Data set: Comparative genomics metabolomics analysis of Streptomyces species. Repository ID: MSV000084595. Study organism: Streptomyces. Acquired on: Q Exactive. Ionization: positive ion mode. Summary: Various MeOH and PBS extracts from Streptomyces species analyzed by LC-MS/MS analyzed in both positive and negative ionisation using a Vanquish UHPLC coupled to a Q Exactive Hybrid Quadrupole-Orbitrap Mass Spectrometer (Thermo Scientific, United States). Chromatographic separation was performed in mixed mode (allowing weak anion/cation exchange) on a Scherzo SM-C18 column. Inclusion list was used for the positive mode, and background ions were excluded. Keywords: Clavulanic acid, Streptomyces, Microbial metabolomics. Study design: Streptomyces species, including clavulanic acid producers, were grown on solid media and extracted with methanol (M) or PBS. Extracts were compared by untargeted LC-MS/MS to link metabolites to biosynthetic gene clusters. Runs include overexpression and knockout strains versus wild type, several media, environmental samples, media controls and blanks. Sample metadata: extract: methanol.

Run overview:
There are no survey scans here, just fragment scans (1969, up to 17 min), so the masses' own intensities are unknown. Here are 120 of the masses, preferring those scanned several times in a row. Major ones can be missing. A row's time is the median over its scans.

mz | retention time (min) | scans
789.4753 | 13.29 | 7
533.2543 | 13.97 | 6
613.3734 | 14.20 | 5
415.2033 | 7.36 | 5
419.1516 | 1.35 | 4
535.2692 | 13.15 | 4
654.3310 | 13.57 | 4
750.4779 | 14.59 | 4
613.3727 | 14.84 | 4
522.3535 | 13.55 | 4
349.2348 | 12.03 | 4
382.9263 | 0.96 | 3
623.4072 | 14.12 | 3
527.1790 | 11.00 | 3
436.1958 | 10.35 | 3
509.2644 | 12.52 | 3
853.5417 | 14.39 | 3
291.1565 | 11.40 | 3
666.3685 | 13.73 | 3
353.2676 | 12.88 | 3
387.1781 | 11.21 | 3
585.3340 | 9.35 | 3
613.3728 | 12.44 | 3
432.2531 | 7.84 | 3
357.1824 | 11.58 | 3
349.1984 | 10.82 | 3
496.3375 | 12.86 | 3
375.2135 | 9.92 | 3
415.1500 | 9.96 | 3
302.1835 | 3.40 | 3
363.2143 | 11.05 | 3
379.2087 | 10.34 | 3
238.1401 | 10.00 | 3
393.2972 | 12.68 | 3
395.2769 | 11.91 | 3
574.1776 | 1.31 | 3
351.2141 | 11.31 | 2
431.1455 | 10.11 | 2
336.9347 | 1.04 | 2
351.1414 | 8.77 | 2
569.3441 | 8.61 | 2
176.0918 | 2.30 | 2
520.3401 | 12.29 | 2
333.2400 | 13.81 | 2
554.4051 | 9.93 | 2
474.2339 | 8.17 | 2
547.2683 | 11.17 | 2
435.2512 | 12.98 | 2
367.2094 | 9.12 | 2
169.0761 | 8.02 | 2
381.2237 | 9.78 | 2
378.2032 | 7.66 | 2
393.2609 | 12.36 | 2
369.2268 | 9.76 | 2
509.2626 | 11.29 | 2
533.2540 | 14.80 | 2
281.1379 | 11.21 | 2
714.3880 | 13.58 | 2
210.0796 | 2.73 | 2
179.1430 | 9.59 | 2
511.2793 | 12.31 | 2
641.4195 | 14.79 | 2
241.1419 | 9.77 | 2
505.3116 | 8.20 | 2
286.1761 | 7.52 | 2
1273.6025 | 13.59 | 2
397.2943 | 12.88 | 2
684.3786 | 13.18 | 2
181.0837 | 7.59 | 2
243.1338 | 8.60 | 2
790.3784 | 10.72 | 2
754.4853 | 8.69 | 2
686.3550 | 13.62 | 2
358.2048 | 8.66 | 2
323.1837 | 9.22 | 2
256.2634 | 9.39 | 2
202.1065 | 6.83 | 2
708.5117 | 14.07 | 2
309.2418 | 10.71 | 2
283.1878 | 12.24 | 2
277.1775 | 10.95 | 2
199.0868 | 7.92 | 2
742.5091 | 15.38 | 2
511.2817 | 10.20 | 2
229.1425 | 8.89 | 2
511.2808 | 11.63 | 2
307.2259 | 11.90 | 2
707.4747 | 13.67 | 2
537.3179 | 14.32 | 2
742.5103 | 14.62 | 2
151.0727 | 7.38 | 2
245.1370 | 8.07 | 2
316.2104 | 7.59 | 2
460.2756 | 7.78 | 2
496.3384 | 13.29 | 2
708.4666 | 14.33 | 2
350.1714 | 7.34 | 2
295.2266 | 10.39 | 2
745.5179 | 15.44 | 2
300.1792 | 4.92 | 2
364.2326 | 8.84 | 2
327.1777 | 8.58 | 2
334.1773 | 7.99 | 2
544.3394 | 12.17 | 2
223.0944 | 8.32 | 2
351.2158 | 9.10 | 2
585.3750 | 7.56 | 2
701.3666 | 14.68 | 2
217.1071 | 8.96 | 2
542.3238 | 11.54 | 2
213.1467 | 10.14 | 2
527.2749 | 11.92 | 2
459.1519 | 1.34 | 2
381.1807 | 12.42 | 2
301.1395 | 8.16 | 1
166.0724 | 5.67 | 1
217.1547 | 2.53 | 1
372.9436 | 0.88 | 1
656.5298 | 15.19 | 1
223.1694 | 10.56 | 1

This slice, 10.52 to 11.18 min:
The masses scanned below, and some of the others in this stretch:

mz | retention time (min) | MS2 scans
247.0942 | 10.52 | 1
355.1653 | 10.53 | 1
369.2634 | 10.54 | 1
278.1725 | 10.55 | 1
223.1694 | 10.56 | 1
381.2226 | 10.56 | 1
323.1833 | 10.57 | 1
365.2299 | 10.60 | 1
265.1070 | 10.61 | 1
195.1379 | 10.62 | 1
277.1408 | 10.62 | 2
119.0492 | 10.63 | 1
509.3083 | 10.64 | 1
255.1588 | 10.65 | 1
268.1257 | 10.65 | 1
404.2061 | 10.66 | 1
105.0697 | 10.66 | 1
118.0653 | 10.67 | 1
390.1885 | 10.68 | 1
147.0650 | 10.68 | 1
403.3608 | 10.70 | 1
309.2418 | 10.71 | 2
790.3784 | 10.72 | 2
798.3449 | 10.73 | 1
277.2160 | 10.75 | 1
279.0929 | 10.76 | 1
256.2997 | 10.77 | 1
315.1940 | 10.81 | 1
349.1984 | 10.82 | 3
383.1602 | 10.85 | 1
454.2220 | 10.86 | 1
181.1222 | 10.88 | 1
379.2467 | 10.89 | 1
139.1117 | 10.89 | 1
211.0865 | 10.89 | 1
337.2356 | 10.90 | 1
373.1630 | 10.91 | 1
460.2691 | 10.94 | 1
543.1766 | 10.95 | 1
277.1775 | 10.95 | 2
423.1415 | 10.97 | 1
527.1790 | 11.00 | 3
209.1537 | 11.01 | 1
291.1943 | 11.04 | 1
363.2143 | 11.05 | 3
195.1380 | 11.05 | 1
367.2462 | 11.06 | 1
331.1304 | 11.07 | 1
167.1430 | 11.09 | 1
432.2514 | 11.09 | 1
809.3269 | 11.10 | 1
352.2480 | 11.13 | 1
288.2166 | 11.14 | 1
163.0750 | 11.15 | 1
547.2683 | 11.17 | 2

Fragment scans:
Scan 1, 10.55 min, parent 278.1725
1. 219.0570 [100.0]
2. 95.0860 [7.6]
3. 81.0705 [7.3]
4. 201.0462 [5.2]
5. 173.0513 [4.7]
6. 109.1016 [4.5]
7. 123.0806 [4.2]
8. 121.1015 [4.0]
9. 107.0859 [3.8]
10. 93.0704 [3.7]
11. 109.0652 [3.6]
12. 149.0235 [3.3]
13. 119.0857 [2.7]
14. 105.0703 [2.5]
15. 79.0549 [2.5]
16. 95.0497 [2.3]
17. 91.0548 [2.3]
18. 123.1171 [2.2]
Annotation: Fragments with one fitting formula: 95.0860 C7H11+, 81.0705 C6H9+.

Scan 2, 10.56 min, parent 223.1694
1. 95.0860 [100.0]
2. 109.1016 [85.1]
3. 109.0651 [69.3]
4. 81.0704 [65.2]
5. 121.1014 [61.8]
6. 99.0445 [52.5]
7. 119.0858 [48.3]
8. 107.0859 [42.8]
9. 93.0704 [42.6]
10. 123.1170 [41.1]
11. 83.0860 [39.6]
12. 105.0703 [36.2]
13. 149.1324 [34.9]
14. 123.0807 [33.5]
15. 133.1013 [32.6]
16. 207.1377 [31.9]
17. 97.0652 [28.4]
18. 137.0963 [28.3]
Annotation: C14H23O2+; most likely C14H22O2 as [M+H]+. No structure assigned. (p = 0.84).
Peaks: 207.1377 C13H19O2+ (loss of CH4); 149.1324 C11H17+ (loss of C3H6O2); 137.0963 C9H13O+ (loss of C5H10O); 133.1013 C10H13+ (loss of C4H10O2); 123.1170 C9H15+ (loss of C5H8O2); 123.0807 C8H11O+ (loss of C6H12O); 121.1014 C9H13+ (loss of C5H10O2); 119.0858 C9H11+ (loss of C5H12O2); 109.1016 C8H13+ (loss of C6H10O2); 109.0651 C7H9O+ (loss of C7H14O); 107.0859 C8H11+ (loss of C6H12O2); 105.0703 C8H9+ (loss of C6H14O2); 99.0445 C5H7O2+ (loss of C9H16); 97.0652 C6H9O+ (loss of C8H14O); 95.0860 C7H11+ (loss of C7H12O2); 93.0704 C7H9+ (loss of C7H14O2); 83.0860 C6H11+ (loss of C8H12O2); 81.0704 C6H9+ (loss of C8H14O2)

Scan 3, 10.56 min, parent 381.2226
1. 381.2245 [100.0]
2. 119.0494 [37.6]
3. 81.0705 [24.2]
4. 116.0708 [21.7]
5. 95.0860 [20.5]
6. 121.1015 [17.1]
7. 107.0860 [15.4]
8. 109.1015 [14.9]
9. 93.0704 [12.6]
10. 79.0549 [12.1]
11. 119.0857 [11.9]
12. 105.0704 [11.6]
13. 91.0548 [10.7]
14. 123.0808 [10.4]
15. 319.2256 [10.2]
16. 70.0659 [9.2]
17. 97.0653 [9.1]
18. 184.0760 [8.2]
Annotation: Ranked ion formulas (unconfirmed): C16H33N2O8+ 0.42. Fragments with one fitting formula: 123.0808 C8H11O+, 121.1015 C9H13+, 119.0857 C9H11+, 116.0708 C5H10NO2+, 109.1015 C8H13+, 107.0860 C8H11+, 105.0704 C8H9+, 97.0653 C6H9O+, 95.0860 C7H11+, 93.0704 C7H9+, 91.0548 C7H7+, 81.0705 C6H9+.

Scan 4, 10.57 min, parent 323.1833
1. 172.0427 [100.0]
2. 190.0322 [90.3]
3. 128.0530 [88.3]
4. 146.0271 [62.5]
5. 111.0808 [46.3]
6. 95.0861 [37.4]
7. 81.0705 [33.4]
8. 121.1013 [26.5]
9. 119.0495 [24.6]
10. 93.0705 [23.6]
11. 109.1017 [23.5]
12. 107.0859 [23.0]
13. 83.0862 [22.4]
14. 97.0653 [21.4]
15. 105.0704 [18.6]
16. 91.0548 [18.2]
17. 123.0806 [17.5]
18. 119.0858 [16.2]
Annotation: Fragments with one fitting formula: 123.0806 C8H11O+, 121.1013 C9H13+, 119.0858 C9H11+, 111.0808 C7H11O+, 109.1017 C8H13+, 107.0859 C8H11+, 105.0704 C8H9+, 97.0653 C6H9O+, 95.0861 C7H11+, 93.0705 C7H9+, 91.0548 C7H7+, 83.0862 C6H11+, 81.0705 C6H9+.

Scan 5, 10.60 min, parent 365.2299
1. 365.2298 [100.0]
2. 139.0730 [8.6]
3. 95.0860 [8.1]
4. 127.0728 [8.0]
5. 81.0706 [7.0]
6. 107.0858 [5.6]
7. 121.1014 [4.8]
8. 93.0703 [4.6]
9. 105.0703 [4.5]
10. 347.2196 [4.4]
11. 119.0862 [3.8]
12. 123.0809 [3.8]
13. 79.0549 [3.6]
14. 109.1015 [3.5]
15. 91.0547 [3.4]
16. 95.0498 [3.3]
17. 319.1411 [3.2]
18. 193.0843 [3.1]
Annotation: Ranked ion formulas (unconfirmed): C19H34NaO5+ 0.33. Mass differences fit H2O to 347.2196. Fragments with one fitting formula: 123.0809 C8H11O+, 121.1014 C9H13+, 119.0862 C9H11+, 109.1015 C8H13+, 107.0858 C8H11+, 105.0703 C8H9+, 95.0860 C7H11+, 95.0498 C6H7O+, 93.0703 C7H9+, 91.0547 C7H7+, 79.0549 C6H7+.

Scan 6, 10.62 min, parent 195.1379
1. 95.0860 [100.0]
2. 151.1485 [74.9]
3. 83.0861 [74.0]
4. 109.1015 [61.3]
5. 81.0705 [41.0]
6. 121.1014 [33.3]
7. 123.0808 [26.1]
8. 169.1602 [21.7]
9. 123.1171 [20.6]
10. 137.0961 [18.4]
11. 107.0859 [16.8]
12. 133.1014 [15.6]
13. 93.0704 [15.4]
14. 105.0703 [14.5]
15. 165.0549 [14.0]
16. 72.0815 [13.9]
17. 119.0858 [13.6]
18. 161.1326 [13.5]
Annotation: The ion is C12H19O2+. (p = 1.00).
Peaks: 151.1485 C11H19+ (loss of CO2); 137.0961 C9H13O+ (loss of C3H6O); 133.1014 C10H13+ (loss of C2H6O2); 123.1171 C9H15+ (loss of C3H4O2); 123.0808 C8H11O+ (loss of C4H8O); 121.1014 C9H13+ (loss of C3H6O2); 119.0858 C9H11+ (loss of C3H8O2); 109.1015 C8H13+ (loss of C4H6O2); 107.0859 C8H11+ (loss of C4H8O2); 105.0703 C8H9+ (loss of C4H10O2); 95.0860 C7H11+ (loss of C5H8O2); 93.0704 C7H9+ (loss of C5H10O2); 83.0861 C6H11+ (loss of C6H8O2); 81.0705 C6H9+ (loss of C6H10O2)

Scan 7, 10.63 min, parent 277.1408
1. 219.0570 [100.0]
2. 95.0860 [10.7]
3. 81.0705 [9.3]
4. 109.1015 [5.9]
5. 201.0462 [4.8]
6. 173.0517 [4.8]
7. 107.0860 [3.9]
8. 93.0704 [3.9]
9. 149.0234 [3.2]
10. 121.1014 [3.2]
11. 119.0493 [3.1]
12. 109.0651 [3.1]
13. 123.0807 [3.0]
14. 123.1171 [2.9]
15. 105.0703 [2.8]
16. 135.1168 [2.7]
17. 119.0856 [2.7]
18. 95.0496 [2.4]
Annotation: The ion is C14H22NaO4+. This ion alone may not settle the call. Some main peaks are unassigned, so the spectrum may be mixed.

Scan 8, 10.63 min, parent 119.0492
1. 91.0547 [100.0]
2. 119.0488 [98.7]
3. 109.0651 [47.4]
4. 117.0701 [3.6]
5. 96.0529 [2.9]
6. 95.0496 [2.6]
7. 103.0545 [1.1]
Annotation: The ion is C8H7O+. (p = 1.00).
Peaks: 119.0488 C8H7O+ (precursor); 91.0547 C7H7+ (loss of CO)

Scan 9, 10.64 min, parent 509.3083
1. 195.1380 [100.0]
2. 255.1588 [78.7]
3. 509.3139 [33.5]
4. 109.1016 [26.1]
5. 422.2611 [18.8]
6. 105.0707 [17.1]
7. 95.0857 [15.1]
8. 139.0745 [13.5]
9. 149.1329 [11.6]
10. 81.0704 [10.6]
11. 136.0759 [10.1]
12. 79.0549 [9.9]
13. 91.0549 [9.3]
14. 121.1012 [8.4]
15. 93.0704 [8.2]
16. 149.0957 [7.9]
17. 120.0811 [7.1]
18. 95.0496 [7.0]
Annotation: The ion at 255.1588 would be the monomer if this is a proton-bound dimer. Fragments with one fitting formula: 149.1329 C11H17+, 136.0759 C8H10NO+, 121.1012 C9H13+, 120.0811 C8H10N+, 109.1016 C8H13+, 95.0857 C7H11+, 95.0496 C6H7O+, 93.0704 C7H9+, 91.0549 C7H7+, 81.0704 C6H9+, 79.0549 C6H7+.

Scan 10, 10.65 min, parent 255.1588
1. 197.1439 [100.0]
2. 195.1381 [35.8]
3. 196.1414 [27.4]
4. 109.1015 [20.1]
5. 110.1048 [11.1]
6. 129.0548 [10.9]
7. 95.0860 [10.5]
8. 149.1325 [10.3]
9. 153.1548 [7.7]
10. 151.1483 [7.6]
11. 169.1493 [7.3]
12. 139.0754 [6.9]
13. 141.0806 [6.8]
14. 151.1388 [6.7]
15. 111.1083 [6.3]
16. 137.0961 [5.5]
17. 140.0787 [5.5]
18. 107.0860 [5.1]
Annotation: The ion is C14H23O4+. This scan alone may not settle the call. Some main peaks are unassigned, so the spectrum may be mixed.

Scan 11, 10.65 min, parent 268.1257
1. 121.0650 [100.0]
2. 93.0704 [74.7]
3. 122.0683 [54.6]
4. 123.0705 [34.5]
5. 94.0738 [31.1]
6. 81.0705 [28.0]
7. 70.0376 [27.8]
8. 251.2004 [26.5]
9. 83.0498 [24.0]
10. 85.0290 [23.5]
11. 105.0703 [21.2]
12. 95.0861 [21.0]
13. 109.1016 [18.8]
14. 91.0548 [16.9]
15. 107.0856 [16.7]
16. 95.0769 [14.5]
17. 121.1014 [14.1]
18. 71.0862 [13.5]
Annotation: C14H19O5+; most likely C14H18O5 as [M+H]+. No structure assigned. What was isolated is the M+1 isotope of that ion. (p = 0.78)

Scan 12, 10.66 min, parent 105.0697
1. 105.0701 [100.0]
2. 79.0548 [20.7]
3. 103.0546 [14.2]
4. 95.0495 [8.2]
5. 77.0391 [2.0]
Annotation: The ion is C8H9+.

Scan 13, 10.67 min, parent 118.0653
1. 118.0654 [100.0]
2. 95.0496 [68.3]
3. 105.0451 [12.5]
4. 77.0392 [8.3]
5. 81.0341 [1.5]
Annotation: Ion formula probably C8H8N+.

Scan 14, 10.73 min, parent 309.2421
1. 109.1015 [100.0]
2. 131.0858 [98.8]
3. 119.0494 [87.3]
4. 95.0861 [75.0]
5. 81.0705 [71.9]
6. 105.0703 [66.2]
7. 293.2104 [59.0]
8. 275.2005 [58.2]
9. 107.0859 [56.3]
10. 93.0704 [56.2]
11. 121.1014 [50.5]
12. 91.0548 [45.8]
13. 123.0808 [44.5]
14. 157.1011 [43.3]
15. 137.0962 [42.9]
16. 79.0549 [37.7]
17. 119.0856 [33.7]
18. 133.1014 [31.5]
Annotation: C19H33O3+; most likely C19H32O3 as [M+H]+. No structure assigned. This scan alone may not settle the call. (p = 0.80).
Peaks: 275.2005 C18H27O2+; 157.1011 C12H13+; 137.0962 C9H13O+ (loss of C10H20O2); 133.1014 C10H13+ (loss of C9H20O3); 131.0858 C10H11+; 123.0808 C8H11O+ (loss of C11H22O2); 121.1014 C9H13+ (loss of C10H20O3); 119.0856 C9H11+ (loss of C10H22O3); 119.0494 C8H7O+; 109.1015 C8H13+; 107.0859 C8H11+; 105.0703 C8H9+; 95.0861 C7H11+; 93.0704 C7H9+; 91.0548 C7H7+; 81.0705 C6H9+; 79.0549 C6H7+

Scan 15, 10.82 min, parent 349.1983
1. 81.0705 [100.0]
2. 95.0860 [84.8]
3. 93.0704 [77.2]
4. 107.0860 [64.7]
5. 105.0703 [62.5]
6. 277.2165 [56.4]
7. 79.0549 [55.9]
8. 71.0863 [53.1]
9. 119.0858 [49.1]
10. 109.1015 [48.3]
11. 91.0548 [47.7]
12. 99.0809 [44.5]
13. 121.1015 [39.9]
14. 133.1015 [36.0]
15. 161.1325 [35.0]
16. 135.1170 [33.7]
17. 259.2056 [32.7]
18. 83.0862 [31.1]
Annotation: C18H30NaO5+; most likely C18H30O5 as [M+Na]+. No structure assigned. This scan alone may not settle the call. (p = 0.92).
Peaks: 161.1325 C12H17+ (loss of C6H13NaO5); 135.1170 C10H15+; 133.1015 C10H13+; 121.1015 C9H13+; 119.0858 C9H11+; 109.1015 C8H13+; 107.0860 C8H11+; 105.0703 C8H9+; 99.0809 C6H11O+; 95.0860 C7H11+; 93.0704 C7H9+; 91.0548 C7H7+; 83.0862 C6H11+; 81.0705 C6H9+; 79.0549 C6H7+; 71.0863 C5H11+

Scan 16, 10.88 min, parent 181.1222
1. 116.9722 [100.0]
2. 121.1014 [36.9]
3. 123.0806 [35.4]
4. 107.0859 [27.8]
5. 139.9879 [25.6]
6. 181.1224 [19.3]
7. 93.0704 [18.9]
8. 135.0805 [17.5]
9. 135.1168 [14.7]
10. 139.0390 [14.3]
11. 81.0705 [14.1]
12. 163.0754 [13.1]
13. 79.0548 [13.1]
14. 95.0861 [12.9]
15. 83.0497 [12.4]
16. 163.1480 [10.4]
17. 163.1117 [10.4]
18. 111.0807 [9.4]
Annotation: C11H17O2+; most likely C11H16O2 as [M+H]+. No structure assigned. (p = 0.75).
Candidates for C11H16O2 [M+H]+, with the chance of each: Dihydroactinidiolide, CC1(C)CCCC2(C)OC(=O)C=C12 0.11; other 0.89
Peaks: 181.1224 C11H17O2+ (precursor); 163.1117 C11H15O+ (loss of H2O); 135.1168 C10H15+ (loss of CH2O2); 135.0805 C9H11O+ (loss of C2H6O); 123.0806 C8H11O+ (loss of C3H6O); 121.1014 C9H13+ (loss of C2H4O2); 111.0807 C7H11O+ (loss of C4H6O); 107.0859 C8H11+ (loss of C3H6O2); 95.0861 C7H11+ (loss of C4H6O2); 93.0704 C7H9+ (loss of C4H8O2); 83.0497 C5H7O+ (loss of C6H10O); 81.0705 C6H9+ (loss of C5H8O2); 79.0548 C6H7+ (loss of C5H10O2)

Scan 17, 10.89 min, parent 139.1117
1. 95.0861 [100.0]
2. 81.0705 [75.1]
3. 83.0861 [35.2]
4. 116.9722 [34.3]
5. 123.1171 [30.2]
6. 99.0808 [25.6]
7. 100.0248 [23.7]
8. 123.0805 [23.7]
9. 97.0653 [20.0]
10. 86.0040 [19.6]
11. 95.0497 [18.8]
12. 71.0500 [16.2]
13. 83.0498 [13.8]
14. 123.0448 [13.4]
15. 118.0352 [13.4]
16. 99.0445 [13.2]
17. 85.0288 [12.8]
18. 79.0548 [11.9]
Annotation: The ion is C9H15O+. (p = 0.99).
Peaks: 123.0805 C8H11O+ (loss of CH4); 99.0808 C6H11O+ (loss of C3H4); 97.0653 C6H9O+ (loss of C3H6); 95.0861 C7H11+ (loss of C2H4O); 95.0497 C6H7O+ (loss of C3H8); 83.0861 C6H11+ (loss of C3H4O); 83.0498 C5H7O+ (loss of C4H8); 81.0705 C6H9+ (loss of C3H6O); 79.0548 C6H7+ (loss of C3H8O); 71.0500 C4H7O+ (loss of C5H8)

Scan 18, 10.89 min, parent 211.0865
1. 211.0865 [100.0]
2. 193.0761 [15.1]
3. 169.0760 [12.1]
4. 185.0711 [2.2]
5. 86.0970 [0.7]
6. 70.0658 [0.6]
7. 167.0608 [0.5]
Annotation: [M+H]+ of C13H10N2O, probably 1-acetyl beta carboline, CC(=O)c1nccc2c1[nH]c1ccccc12. (p = 0.74).
Candidates for C13H10N2O [M+H]+, with the chance of each: 1-acetyl beta carboline, CC(=O)c1nccc2c1[nH]c1ccccc12 0.74; 1-(9H-pyrido[3,4-b]indol-4-yl)ethanone, CC(=O)c1cncc2[nH]c3ccccc3c12 0.05; other 0.21
Peaks: 211.0865 C13H11N2O+ (precursor); 193.0761 C13H9N2+ (loss of H2O); 185.0711 C11H9N2O+ (loss of C2H2); 169.0760 C11H9N2+ (loss of C2H2O)

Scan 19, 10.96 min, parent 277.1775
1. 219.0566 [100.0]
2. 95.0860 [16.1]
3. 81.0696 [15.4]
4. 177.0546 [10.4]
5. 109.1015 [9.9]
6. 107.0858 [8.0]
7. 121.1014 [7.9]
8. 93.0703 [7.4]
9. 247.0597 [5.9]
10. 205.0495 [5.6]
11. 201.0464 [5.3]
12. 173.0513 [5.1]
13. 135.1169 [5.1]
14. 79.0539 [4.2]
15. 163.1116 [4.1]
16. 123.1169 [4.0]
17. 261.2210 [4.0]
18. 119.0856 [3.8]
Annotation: Ion formula probably C15H26NaO3+. Some main peaks are unassigned, so the spectrum may be mixed.

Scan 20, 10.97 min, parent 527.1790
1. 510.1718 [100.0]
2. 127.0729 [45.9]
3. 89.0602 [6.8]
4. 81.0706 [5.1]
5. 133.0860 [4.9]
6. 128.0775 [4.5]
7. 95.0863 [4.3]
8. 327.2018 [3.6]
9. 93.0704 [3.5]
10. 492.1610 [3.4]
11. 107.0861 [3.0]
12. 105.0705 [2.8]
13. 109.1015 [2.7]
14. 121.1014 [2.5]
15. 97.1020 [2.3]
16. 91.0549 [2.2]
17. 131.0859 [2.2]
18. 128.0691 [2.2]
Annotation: The ion is C28H28N2NaO7+. This ion alone may not settle the call.

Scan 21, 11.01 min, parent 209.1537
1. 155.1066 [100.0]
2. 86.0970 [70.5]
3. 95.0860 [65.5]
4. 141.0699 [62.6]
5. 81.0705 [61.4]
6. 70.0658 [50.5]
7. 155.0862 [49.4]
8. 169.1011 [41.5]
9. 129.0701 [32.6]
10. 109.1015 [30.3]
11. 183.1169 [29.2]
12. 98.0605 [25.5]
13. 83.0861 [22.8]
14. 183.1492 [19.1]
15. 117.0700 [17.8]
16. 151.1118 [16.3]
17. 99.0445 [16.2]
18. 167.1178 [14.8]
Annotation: Fragments with one fitting formula: 167.1178 C9H15N2O+, 155.1066 C9H15O2+, 151.1118 C10H15O+, 109.1015 C8H13+, 99.0445 C5H7O2+, 95.0860 C7H11+, 86.0970 C5H12N+, 83.0861 C6H11+, 81.0705 C6H9+.

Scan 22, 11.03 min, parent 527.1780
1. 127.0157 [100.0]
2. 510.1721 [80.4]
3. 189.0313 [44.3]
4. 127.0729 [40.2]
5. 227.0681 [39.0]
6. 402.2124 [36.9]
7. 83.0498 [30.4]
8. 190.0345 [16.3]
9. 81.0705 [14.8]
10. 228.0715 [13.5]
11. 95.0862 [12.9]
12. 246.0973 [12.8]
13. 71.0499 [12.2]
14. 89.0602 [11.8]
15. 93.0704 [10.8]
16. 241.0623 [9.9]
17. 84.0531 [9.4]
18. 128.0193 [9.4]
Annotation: Fragments with one fitting formula: 95.0862 C7H11+, 93.0704 C7H9+, 89.0602 C4H9O2+, 83.0498 C5H7O+, 81.0705 C6H9+.

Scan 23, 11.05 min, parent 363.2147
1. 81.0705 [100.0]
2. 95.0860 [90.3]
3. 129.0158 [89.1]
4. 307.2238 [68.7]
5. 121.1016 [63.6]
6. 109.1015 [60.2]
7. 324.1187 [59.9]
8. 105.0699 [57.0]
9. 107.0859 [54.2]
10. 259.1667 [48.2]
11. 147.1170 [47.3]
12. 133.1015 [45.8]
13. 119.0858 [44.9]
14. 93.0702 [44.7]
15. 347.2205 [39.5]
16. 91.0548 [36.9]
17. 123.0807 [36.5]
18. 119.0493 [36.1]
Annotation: Ion formula probably C19H32NaO5+. This ion alone may not settle the call. (p = 0.82).
Peaks: 259.1667 C15H24NaO2+ (loss of C4H8O3); 147.1170 C11H15+; 133.1015 C10H13+; 129.0158 C3H6NaO4+; 123.0807 C8H11O+; 121.1016 C9H13+; 119.0858 C9H11+; 119.0493 C8H7O+; 109.1015 C8H13+; 107.0859 C8H11+; 105.0699 C8H9+; 95.0860 C7H11+; 93.0702 C7H9+; 91.0548 C7H7+; 81.0705 C6H9+

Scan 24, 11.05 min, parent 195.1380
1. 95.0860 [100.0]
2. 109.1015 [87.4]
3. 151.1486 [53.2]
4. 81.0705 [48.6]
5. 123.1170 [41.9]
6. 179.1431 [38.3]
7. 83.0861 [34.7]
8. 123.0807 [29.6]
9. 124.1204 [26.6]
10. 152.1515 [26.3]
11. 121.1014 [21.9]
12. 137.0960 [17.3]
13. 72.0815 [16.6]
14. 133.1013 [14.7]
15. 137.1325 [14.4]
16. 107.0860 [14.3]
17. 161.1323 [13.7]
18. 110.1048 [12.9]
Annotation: Mass differences fit CO2 to 151.1486. Fragments with one fitting formula: 151.1486 C11H19+, 137.1325 C10H17+, 137.0960 C9H13O+, 133.1013 C10H13+, 123.1170 C9H15+, 123.0807 C8H11O+, 121.1014 C9H13+, 109.1015 C8H13+, 107.0860 C8H11+, 95.0860 C7H11+, 83.0861 C6H11+, 81.0705 C6H9+.

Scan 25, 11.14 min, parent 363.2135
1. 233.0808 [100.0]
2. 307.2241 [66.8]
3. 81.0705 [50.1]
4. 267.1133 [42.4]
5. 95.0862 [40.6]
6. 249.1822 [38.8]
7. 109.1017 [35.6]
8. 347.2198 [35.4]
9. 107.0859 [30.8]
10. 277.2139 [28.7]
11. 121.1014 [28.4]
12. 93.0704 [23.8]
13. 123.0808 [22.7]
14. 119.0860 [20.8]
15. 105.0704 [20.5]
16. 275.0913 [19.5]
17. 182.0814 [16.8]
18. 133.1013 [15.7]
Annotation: Mass differences fit C3H2O3 to 277.2139. Fragments with one fitting formula: 133.1013 C10H13+, 123.0808 C8H11O+, 121.1014 C9H13+, 119.0860 C9H11+, 109.1017 C8H13+, 107.0859 C8H11+, 105.0704 C8H9+, 95.0862 C7H11+, 93.0704 C7H9+, 81.0705 C6H9+.

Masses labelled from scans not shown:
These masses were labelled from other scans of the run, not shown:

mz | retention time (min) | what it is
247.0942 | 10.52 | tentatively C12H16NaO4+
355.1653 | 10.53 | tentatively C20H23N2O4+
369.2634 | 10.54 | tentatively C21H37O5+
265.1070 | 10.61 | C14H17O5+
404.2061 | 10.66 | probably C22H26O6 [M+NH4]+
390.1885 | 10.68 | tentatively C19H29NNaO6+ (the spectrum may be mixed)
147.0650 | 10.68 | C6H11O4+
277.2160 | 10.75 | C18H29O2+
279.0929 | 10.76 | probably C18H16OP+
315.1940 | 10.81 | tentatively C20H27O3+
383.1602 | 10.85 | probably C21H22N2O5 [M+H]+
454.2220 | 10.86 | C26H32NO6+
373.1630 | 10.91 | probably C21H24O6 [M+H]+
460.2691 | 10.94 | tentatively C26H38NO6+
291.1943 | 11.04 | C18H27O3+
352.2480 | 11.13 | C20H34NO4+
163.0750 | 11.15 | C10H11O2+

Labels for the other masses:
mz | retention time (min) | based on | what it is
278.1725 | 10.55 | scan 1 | unassigned
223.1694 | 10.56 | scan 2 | probably C14H22O2 [M+H]+
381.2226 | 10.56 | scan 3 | unassigned
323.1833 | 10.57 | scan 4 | unassigned
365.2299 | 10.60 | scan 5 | unassigned
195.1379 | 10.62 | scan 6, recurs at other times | C12H19O2+ (perhaps background, or a peak's tail)
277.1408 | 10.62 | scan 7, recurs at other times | probably C14H22NaO4+ (the spectrum may be mixed) (perhaps background, or a peak's tail)
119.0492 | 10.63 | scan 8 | C8H7O+
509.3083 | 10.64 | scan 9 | unassigned
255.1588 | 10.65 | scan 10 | probably C14H23O4+ (the spectrum may be mixed)
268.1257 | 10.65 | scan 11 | perhaps an isotope peak of C14H19O5+
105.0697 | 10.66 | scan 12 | probably C8H9+
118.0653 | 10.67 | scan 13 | tentatively C8H8N+
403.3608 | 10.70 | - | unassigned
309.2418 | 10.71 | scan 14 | probably C19H32O3 [M+H]+
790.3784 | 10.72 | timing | probably [2M+NH4]+ of the molecule that gives 404.2061 (C22H26O6)
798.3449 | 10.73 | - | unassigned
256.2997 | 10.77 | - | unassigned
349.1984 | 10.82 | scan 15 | probably C18H30O5 [M+Na]+
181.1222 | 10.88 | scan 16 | probably C11H16O2 [M+H]+
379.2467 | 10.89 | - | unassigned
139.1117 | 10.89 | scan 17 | C9H15O+
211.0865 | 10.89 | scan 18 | likely 1-acetyl beta carboline, C13H10N2O [M+H]+
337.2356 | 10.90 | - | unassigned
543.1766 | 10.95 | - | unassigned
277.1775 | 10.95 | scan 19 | tentatively C15H26NaO3+ (the spectrum may be mixed)
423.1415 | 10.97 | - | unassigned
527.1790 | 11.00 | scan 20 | probably C28H28N2NaO7+
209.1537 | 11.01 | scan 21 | unassigned
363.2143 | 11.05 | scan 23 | tentatively C19H32NaO5+
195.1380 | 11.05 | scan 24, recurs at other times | unassigned (perhaps background, or a peak's tail)
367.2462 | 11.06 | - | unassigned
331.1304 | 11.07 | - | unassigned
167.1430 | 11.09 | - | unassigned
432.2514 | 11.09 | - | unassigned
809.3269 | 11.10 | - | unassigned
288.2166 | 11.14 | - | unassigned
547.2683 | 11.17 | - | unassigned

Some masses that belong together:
- At 10.66 min, 2 masses probably come from one molecule, C22H26O6: 404.2061 [M+NH4]+ and 790.3784 [2M+NH4]+.